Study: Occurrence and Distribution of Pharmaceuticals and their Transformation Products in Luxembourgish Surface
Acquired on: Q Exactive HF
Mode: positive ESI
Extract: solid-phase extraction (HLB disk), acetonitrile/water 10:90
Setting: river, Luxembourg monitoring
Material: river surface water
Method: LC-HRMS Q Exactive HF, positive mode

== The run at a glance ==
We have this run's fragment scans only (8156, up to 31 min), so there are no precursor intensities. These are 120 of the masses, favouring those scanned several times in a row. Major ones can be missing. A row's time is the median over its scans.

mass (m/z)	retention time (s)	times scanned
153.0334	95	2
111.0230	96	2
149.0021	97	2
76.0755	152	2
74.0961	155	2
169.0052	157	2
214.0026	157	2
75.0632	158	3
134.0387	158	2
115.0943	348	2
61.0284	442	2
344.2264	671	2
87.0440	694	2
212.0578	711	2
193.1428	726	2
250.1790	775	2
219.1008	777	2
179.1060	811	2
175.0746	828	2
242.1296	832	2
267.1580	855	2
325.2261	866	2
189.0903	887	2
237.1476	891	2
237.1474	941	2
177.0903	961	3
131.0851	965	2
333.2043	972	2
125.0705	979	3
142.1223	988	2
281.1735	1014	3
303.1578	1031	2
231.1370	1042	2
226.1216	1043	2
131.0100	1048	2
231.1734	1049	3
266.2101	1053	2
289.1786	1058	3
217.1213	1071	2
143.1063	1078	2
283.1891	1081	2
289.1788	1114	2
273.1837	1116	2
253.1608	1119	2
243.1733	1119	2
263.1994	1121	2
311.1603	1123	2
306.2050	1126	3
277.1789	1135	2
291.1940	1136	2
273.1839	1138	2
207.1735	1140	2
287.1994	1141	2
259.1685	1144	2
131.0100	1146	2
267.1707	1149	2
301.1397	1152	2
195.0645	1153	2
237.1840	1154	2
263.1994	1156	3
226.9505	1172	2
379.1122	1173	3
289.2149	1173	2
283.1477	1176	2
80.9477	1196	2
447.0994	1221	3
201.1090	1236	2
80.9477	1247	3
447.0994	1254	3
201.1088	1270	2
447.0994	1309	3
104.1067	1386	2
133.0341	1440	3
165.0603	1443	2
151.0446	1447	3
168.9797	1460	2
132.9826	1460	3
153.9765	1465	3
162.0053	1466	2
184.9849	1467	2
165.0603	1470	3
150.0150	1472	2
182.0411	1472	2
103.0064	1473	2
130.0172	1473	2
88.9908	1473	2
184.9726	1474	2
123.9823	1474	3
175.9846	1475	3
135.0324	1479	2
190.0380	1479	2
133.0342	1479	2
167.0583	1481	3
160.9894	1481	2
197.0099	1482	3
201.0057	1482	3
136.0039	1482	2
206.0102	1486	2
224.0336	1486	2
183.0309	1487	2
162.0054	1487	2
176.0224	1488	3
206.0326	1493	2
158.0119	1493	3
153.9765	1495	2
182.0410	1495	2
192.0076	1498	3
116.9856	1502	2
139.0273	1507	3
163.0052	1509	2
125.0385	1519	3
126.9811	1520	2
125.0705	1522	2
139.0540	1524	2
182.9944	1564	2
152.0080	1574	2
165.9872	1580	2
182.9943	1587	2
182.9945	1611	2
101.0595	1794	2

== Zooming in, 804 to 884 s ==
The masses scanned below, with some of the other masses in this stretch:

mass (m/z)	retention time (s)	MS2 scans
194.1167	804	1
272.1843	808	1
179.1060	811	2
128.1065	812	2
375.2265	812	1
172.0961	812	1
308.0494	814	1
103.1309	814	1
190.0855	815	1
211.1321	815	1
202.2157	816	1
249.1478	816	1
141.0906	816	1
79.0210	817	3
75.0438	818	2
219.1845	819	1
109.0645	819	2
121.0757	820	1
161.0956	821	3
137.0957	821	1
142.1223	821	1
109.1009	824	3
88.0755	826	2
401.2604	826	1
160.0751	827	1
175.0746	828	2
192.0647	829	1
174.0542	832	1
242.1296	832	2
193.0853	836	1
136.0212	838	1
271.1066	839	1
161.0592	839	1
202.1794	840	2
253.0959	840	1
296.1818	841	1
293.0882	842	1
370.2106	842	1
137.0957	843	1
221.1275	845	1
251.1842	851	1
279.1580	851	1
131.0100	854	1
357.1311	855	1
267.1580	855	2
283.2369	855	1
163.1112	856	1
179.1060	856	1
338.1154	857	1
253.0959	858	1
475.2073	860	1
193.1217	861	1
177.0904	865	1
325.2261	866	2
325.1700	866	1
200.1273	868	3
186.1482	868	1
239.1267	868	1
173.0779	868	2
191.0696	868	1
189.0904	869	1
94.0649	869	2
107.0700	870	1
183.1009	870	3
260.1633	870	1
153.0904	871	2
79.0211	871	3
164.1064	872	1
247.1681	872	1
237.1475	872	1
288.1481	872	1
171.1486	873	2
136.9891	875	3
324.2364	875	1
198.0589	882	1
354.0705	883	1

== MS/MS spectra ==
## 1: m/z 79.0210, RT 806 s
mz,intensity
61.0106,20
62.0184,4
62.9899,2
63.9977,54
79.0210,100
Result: C2H6OS, seen as [M+H]+; assigned to Dimethyl sulfoxide, C[S+](C)[O-]. Confidence 0.90.
Annotated peaks:
- 61.0106 C2H5S+
- 79.0210 C2H7OS+ (precursor)
Chance of each structure for C2H6OS [M+H]+:
- Dimethyl sulfoxide, C[S+](C)[O-], p=0.90
- something else, p=0.10

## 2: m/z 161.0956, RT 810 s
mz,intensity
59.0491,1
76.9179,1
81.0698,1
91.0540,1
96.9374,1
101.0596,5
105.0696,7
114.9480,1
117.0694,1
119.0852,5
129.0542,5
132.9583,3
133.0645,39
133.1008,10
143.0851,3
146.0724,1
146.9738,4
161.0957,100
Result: Composition C11H13O+; not identified further. Confidence 1.00.
Annotated peaks:
- 105.0696 C8H9+
- 119.0852 C9H11+
- 133.0645 C9H9O+
- 133.1008 C10H13+
- 143.0851 C11H11+
- 161.0957 C11H13O+ (precursor)

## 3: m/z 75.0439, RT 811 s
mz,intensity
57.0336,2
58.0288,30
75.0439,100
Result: Likely formula C3H6O2 ([M+H]+, ion C3H7O2+).

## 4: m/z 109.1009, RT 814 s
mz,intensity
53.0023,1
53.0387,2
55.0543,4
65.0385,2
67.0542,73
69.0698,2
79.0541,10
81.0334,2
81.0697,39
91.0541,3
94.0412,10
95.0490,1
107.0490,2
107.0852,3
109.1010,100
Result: Composition C8H13+; not identified further. Confidence 1.00.
Annotated peaks:
- 55.0543 C4H7+
- 67.0542 C5H7+
- 79.0541 C6H7+
- 81.0697 C6H9+
- 109.1010 C8H13+ (precursor)

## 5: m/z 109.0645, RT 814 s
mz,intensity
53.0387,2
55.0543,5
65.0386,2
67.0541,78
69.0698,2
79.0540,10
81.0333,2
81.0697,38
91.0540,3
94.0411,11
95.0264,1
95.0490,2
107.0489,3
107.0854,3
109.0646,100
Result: Composition C7H9O+; not identified further. Confidence 1.00.
Annotated peaks:
- 55.0543 C4H7+
- 67.0541 C5H7+
- 79.0540 C6H7+
- 81.0697 C6H9+
- 91.0540 C7H7+
- 94.0411 C6H6O+•
- 109.0646 C7H9O+ (precursor)

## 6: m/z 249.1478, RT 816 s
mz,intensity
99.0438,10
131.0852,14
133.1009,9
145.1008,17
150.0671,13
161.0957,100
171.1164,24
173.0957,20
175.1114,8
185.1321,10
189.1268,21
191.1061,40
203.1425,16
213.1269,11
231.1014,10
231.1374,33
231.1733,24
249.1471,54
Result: Likely formula C15H20O3 ([M+H]+, ion C15H21O3+). This scan alone may not settle the call. Confidence 0.77.
Annotated peaks:
- 99.0438 C5H7O2+
- 131.0852 C10H11+
- 133.1009 C10H13+
- 145.1008 C11H13+
- 150.0671 C9H10O2+•
- 161.0957 C11H13O+
- 171.1164 C13H15+
- 173.0957 C12H13O+
- 175.1114 C12H15O+
- 185.1321 C14H17+
- 189.1268 C13H17O+
- 191.1061 C12H15O2+
- 203.1425 C14H19O+
- 213.1269 C15H17O+
- 231.1374 C15H19O2+
- 249.1471 C15H21O3+ (precursor)

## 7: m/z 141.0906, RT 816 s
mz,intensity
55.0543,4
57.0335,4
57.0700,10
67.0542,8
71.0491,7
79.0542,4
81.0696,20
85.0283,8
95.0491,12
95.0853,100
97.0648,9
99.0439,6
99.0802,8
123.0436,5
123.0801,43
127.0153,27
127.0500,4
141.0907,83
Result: Composition C8H13O2+; not identified further. Confidence 1.00.
Annotated peaks:
- 57.0335 C3H5O+
- 57.0700 C4H9+
- 67.0542 C5H7+
- 71.0491 C4H7O+
- 81.0696 C6H9+
- 85.0283 C4H5O2+
- 95.0491 C6H7O+
- 95.0853 C7H11+
- 97.0648 C6H9O+
- 99.0439 C5H7O2+
- 99.0802 C6H11O+
- 123.0801 C8H11O+
- 141.0907 C8H13O2+ (precursor)
Chance of each structure for C8H14O3 [M+H-H2O]+:
- 4-keto-n-caprylic acid, CCCCC(=O)CCC(=O)O, p=0.10
- something else, p=0.90

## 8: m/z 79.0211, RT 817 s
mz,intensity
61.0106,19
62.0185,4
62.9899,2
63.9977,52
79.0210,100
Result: C2H6OS, seen as [M+H]+; assigned to Dimethyl sulfoxide, C[S+](C)[O-]. Confidence 0.90.
Annotated peaks:
- 61.0106 C2H5S+
- 79.0210 C2H7OS+ (precursor)
Chance of each structure for C2H6OS [M+H]+:
- Dimethyl sulfoxide, C[S+](C)[O-], p=0.90
- something else, p=0.10

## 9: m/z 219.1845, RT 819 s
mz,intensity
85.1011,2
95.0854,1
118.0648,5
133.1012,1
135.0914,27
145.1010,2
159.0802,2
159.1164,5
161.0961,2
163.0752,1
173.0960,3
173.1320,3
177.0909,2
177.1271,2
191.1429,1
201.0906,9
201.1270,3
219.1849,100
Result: Likely formula C14H22N2 ([M+H]+, ion C14H23N2+). Confidence 0.94.
Annotated peaks:
- 85.1011 C6H13+
- 95.0854 C7H11+
- 118.0648 C8H8N+
- 133.1012 C10H13+
- 135.0914 C8H11N2+
- 145.1010 C11H13+
- 159.1164 C12H15+
- 173.1320 C13H17+
- 219.1849 C14H23N2+ (precursor)

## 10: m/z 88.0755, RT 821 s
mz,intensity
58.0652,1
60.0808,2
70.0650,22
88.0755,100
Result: Likely formula C4H9NO ([M+H]+, ion C4H10NO+). Confidence 0.98.
Annotated peaks:
- 58.0652 C3H8N+
- 60.0808 C3H10N+
- 70.0650 C4H8N+
- 88.0755 C4H10NO+ (precursor)
Chance of each structure for C4H9NO [M+H]+:
- 2-(1-Aziridinyl)ethanol, OCCN1CC1, p=0.34
- 3-ethylaziridin-2-ol, CCC1NC1O, p=0.10
- (1-methylaziridin-2-yl)methanol, CN1CC1CO, p=0.09
- something else, p=0.47

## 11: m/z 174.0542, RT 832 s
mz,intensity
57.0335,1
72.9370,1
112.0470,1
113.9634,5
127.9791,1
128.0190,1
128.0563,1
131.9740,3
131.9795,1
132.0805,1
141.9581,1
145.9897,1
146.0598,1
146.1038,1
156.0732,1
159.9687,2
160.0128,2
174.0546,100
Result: Ion formula probably C10H8NO2+. This scan alone may not settle the call.

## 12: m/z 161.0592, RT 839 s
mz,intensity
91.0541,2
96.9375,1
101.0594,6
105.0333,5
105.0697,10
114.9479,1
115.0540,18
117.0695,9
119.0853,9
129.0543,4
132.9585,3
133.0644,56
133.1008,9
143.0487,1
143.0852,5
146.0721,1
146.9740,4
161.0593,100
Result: Composition C10H9O2+; not identified further. Confidence 1.00.
Annotated peaks:
- 91.0541 C7H7+
- 105.0333 C7H5O+
- 105.0697 C8H9+
- 115.0540 C9H7+
- 117.0695 C9H9+
- 133.0644 C9H9O+
- 161.0593 C10H9O2+ (precursor)

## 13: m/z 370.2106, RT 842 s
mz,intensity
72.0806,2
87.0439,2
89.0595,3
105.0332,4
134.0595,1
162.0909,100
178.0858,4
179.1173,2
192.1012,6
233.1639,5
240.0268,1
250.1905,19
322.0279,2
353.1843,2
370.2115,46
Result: Composition C21H28N3O3+; not identified further. Confidence 0.90.
Annotated peaks:
- 162.0909 C10H12NO+
- 178.0858 C10H12NO2+
- 192.1012 C11H14NO2+
- 233.1639 C14H21N2O+
- 250.1905 C14H24N3O+
- 370.2115 C21H28N3O3+ (precursor)

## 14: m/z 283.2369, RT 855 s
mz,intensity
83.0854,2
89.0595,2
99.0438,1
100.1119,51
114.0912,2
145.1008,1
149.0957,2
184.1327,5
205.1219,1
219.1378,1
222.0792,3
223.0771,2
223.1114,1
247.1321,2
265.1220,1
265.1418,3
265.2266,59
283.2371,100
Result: Composition C16H31N2O2+; not identified further. Confidence 0.99.
Annotated peaks:
- 100.1119 C6H14N+
- 184.1327 C10H18NO2+
- 265.2266 C16H29N2O+
- 283.2371 C16H31N2O2+ (precursor)

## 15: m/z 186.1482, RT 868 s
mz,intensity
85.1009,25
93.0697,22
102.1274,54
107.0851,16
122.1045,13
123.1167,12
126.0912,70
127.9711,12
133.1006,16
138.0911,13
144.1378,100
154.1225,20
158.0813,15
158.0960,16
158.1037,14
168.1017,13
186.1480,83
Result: Likely formula C10H19NO2 ([M+H]+, ion C10H20NO2+). Confidence 0.91.
Annotated peaks:
- 85.1009 C6H13+
- 93.0697 C7H9+
- 102.1274 C6H16N+
- 107.0851 C8H11+
- 123.1167 C9H15+
- 126.0912 C7H12NO+
- 133.1006 C10H13+
- 138.0911 C8H12NO+
- 144.1378 C8H18NO+
- 154.1225 C9H16NO+
- 186.1480 C10H20NO2+ (precursor)
Chance of each structure for C10H19NO2 [M+H]+:
- Atagabalin, CC1CC(CN)(CC(=O)O)CC1C, p=0.07
- N-hexyl-4-oxobutanamide, CCCCCCNC(=O)CCC=O, p=0.03
- something else, p=0.90

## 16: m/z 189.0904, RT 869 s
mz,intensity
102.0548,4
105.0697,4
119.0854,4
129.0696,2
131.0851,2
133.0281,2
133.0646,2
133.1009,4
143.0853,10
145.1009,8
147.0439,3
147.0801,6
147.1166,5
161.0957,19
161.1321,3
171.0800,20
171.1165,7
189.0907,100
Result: Composition C12H13O2+; not identified further. Confidence 0.99.
Annotated peaks:
- 105.0697 C8H9+
- 119.0854 C9H11+
- 129.0696 C10H9+
- 131.0851 C10H11+
- 133.0281 C8H5O2+
- 133.0646 C9H9O+
- 133.1009 C10H13+
- 143.0853 C11H11+
- 145.1009 C11H13+
- 147.0439 C9H7O2+
- 147.0801 C10H11O+
- 161.0957 C11H13O+
- 171.0800 C12H11O+
- 189.0907 C12H13O2+ (precursor)

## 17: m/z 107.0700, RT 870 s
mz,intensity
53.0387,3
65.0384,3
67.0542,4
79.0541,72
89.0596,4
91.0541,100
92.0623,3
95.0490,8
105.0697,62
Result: Ion formula probably C4H11O3+. This spectrum alone may not be enough to confirm it.

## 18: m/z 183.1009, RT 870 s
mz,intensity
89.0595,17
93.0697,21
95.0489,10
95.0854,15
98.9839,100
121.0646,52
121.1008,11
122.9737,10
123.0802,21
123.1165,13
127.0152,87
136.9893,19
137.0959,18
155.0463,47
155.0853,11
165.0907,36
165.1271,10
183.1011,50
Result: Likely formula C10H14O3 ([M+H]+, ion C10H15O3+).

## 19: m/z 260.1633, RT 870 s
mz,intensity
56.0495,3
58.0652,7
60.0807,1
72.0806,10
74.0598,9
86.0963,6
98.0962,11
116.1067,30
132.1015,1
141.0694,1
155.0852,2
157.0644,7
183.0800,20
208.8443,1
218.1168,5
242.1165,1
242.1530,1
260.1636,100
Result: Likely formula C16H21NO2 ([M+H]+, ion C16H22NO2+). Confidence 1.00.
Annotated peaks:
- 56.0495 C3H6N+
- 58.0652 C3H8N+
- 72.0806 C4H10N+
- 74.0598 C3H8NO+
- 86.0963 C5H12N+
- 98.0962 C6H12N+
- 116.1067 C6H14NO+
- 155.0852 C12H11+
- 157.0644 C11H9O+
- 183.0800 C13H11O+
- 218.1168 C13H16NO2+
- 260.1636 C16H22NO2+ (precursor)

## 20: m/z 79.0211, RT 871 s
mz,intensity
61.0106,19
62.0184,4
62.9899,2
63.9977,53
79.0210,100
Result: C2H6OS, seen as [M+H]+; assigned to Dimethyl sulfoxide, C[S+](C)[O-]. Confidence 0.90.
Annotated peaks:
- 61.0106 C2H5S+
- 79.0210 C2H7OS+ (precursor)
Chance of each structure for C2H6OS [M+H]+:
- Dimethyl sulfoxide, C[S+](C)[O-], p=0.90
- something else, p=0.10

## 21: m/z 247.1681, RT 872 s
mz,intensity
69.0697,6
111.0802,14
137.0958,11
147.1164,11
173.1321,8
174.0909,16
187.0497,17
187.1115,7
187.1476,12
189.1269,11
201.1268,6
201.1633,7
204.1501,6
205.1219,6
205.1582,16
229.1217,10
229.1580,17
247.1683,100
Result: Composition C16H23O2+; not identified further. Confidence 1.00.
Annotated peaks:
- 69.0697 C5H9+
- 111.0802 C7H11O+
- 137.0958 C9H13O+
- 147.1164 C11H15+
- 173.1321 C13H17+
- 187.1115 C13H15O+
- 187.1476 C14H19+
- 189.1269 C13H17O+
- 201.1268 C14H17O+
- 201.1633 C15H21+
- 204.1501 C14H20O+•
- 205.1219 C13H17O2+
- 205.1582 C14H21O+
- 229.1580 C16H21O+
- 247.1683 C16H23O2+ (precursor)

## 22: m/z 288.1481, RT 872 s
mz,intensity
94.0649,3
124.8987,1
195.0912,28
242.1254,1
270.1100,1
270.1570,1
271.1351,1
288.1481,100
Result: [M+H]+ of C19H17N3; best candidate, uncertain: Triphenylguanidine, c1ccc(N=C(Nc2ccccc2)Nc2ccccc2)cc1. Confidence 0.64.
Annotated peaks:
- 94.0649 C6H8N+
- 195.0912 C13H11N2+
- 288.1481 C19H18N3+ (precursor)
Chance of each structure for C19H17N3 [M+H]+:
- Triphenylguanidine, c1ccc(N=C(Nc2ccccc2)Nc2ccccc2)cc1, p=0.64
- something else, p=0.36

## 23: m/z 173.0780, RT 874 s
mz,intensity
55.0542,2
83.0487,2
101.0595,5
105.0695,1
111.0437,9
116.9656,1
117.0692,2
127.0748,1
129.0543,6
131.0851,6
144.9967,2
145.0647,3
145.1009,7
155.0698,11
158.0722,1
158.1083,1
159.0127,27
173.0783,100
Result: By mass alone: 101.0595 C5H9O2+. No confident formula. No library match.

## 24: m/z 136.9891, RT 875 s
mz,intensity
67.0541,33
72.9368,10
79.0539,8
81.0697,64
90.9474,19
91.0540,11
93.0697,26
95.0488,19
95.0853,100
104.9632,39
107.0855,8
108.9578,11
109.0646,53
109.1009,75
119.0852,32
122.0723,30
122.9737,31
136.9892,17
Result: Reads as iron adduct ion (FeC2H9O3+). This scan alone may not settle the call. Confidence 0.95.

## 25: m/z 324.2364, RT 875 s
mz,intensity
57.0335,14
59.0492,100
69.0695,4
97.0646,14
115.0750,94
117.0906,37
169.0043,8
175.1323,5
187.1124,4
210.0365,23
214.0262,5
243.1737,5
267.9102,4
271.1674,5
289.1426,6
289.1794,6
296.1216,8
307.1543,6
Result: Likely formula C15H30O6 ([M+NH4]+, ion C15H34NO6+). Confidence 0.96.
Annotated peaks:
- 57.0335 C3H5O+
- 59.0492 C3H7O+
- 69.0695 C5H9+
- 97.0646 C6H9O+
- 115.0750 C6H11O2+
- 117.0906 C6H13O2+
- 175.1323 C9H19O3+

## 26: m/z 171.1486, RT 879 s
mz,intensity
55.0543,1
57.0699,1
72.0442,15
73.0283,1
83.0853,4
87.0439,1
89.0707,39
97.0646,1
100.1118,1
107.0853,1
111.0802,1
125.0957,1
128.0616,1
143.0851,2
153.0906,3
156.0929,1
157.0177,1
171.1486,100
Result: [M+H]+ of C9H18N2O; best candidate, uncertain: 3-Cyclohexyl-1,1-dimethylurea, CN(C)C(=O)NC1CCCCC1. Confidence 0.65.
Annotated peaks:
- 72.0442 C3H6NO+
- 83.0853 C6H11+
- 89.0707 C3H9N2O+
- 171.1486 C9H19N2O+ (precursor)
Chance of each structure for C9H18N2O [M+H]+:
- 3-Cyclohexyl-1,1-dimethylurea, CN(C)C(=O)NC1CCCCC1, p=0.65
- something else, p=0.35

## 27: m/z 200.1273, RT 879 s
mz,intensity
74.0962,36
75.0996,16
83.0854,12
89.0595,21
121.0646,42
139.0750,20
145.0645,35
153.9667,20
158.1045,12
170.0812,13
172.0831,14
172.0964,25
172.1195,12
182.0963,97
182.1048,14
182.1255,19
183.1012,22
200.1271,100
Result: Ion formula probably C10H18NO3+.

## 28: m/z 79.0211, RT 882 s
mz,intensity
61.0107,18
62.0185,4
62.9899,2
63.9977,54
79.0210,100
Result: C2H6OS, seen as [M+H]+; assigned to Dimethyl sulfoxide, C[S+](C)[O-]. Confidence 0.90.
Annotated peaks:
- 61.0107 C2H5S+
- 79.0210 C2H7OS+ (precursor)
Chance of each structure for C2H6OS [M+H]+:
- Dimethyl sulfoxide, C[S+](C)[O-], p=0.90
- something else, p=0.10

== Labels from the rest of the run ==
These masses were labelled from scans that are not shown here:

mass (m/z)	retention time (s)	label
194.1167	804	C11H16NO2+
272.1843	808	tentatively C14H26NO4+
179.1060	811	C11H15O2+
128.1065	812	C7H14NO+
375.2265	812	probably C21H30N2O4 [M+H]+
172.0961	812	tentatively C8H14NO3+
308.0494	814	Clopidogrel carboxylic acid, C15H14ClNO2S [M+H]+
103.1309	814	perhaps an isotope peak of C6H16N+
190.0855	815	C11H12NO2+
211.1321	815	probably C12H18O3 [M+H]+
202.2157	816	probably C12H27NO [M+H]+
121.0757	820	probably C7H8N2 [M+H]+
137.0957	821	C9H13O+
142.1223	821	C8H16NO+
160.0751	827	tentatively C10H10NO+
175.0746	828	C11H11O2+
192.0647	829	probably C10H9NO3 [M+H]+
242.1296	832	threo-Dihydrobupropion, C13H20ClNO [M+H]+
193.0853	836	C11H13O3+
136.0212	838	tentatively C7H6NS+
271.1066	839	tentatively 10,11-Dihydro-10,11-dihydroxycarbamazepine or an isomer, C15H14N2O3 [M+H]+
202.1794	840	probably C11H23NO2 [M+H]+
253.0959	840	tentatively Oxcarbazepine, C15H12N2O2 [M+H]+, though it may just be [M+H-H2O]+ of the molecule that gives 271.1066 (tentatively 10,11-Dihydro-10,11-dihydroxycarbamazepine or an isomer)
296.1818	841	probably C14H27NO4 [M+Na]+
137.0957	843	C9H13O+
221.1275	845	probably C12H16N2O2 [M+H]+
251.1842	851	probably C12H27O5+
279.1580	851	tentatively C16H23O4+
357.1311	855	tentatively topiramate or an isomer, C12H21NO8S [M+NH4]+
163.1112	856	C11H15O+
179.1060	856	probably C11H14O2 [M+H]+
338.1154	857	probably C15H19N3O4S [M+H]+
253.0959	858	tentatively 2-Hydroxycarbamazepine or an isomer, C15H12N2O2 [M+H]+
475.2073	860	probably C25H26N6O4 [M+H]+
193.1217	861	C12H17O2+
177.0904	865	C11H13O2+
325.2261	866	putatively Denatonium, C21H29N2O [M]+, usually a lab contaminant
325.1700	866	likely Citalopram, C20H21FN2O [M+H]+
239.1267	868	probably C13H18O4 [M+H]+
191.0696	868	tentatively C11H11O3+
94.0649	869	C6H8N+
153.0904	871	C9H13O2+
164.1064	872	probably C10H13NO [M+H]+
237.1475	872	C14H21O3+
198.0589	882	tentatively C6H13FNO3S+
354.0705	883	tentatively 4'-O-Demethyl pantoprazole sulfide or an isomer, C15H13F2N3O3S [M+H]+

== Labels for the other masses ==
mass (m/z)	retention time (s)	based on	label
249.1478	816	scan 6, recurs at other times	probably C15H20O3 [M+H]+ (perhaps background, or a peak's tail)
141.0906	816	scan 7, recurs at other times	C8H13O2+ (perhaps background, or a peak's tail)
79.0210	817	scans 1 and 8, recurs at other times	Dimethyl sulfoxide, C2H6OS [M+H]+, usually a lab contaminant (perhaps background, or a peak's tail)
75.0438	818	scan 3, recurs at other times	probably C3H6O2 [M+H]+ (perhaps background, or a peak's tail)
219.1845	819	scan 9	probably C14H22N2 [M+H]+
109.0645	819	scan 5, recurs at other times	C7H9O+ (perhaps background, or a peak's tail)
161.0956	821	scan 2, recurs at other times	C11H13O+ (perhaps background, or a peak's tail)
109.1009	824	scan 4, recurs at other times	C8H13+ (perhaps background, or a peak's tail)
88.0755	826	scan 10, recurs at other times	probably C4H9NO [M+H]+ (perhaps background, or a peak's tail)
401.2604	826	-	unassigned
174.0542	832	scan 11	tentatively C10H8NO2+
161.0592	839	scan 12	C10H9O2+
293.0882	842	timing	probably [M+Na]+ of the molecule that gives 271.1066 (tentatively 10,11-Dihydro-10,11-dihydroxycarbamazepine or an isomer)
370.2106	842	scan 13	C21H28N3O3+
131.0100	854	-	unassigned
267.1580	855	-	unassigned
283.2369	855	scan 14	C16H31N2O2+
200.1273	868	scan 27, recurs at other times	tentatively C10H18NO3+ (perhaps background, or a peak's tail)
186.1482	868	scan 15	probably C10H19NO2 [M+H]+
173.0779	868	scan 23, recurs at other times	unassigned (perhaps background, or a peak's tail)
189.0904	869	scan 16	C12H13O2+
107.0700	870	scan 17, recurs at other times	tentatively C4H11O3+ (perhaps background, or a peak's tail)
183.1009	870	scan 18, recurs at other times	probably C10H14O3 [M+H]+ (perhaps background, or a peak's tail)
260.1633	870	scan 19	probably C16H21NO2 [M+H]+
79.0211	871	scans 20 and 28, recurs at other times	Dimethyl sulfoxide, C2H6OS [M+H]+, usually a lab contaminant (perhaps background, or a peak's tail)
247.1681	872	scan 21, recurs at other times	C16H23O2+ (perhaps background, or a peak's tail)
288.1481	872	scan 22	tentatively Triphenylguanidine, C19H17N3 [M+H]+, usually a lab contaminant
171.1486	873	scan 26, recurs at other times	tentatively 3-Cyclohexyl-1,1-dimethylurea, C9H18N2O [M+H]+ (perhaps background, or a peak's tail)
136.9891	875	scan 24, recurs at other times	probably an iron adduct ion (perhaps background, or a peak's tail)
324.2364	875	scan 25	probably C15H30O6 [M+NH4]+

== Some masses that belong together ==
- At 839 s, 2 masses probably come from one molecule, tentatively 10,11-Dihydro-10,11-dihydroxycarbamazepine or an isomer (C15H14N2O3): 271.1066 [M+H]+ and 293.0882 [M+Na]+.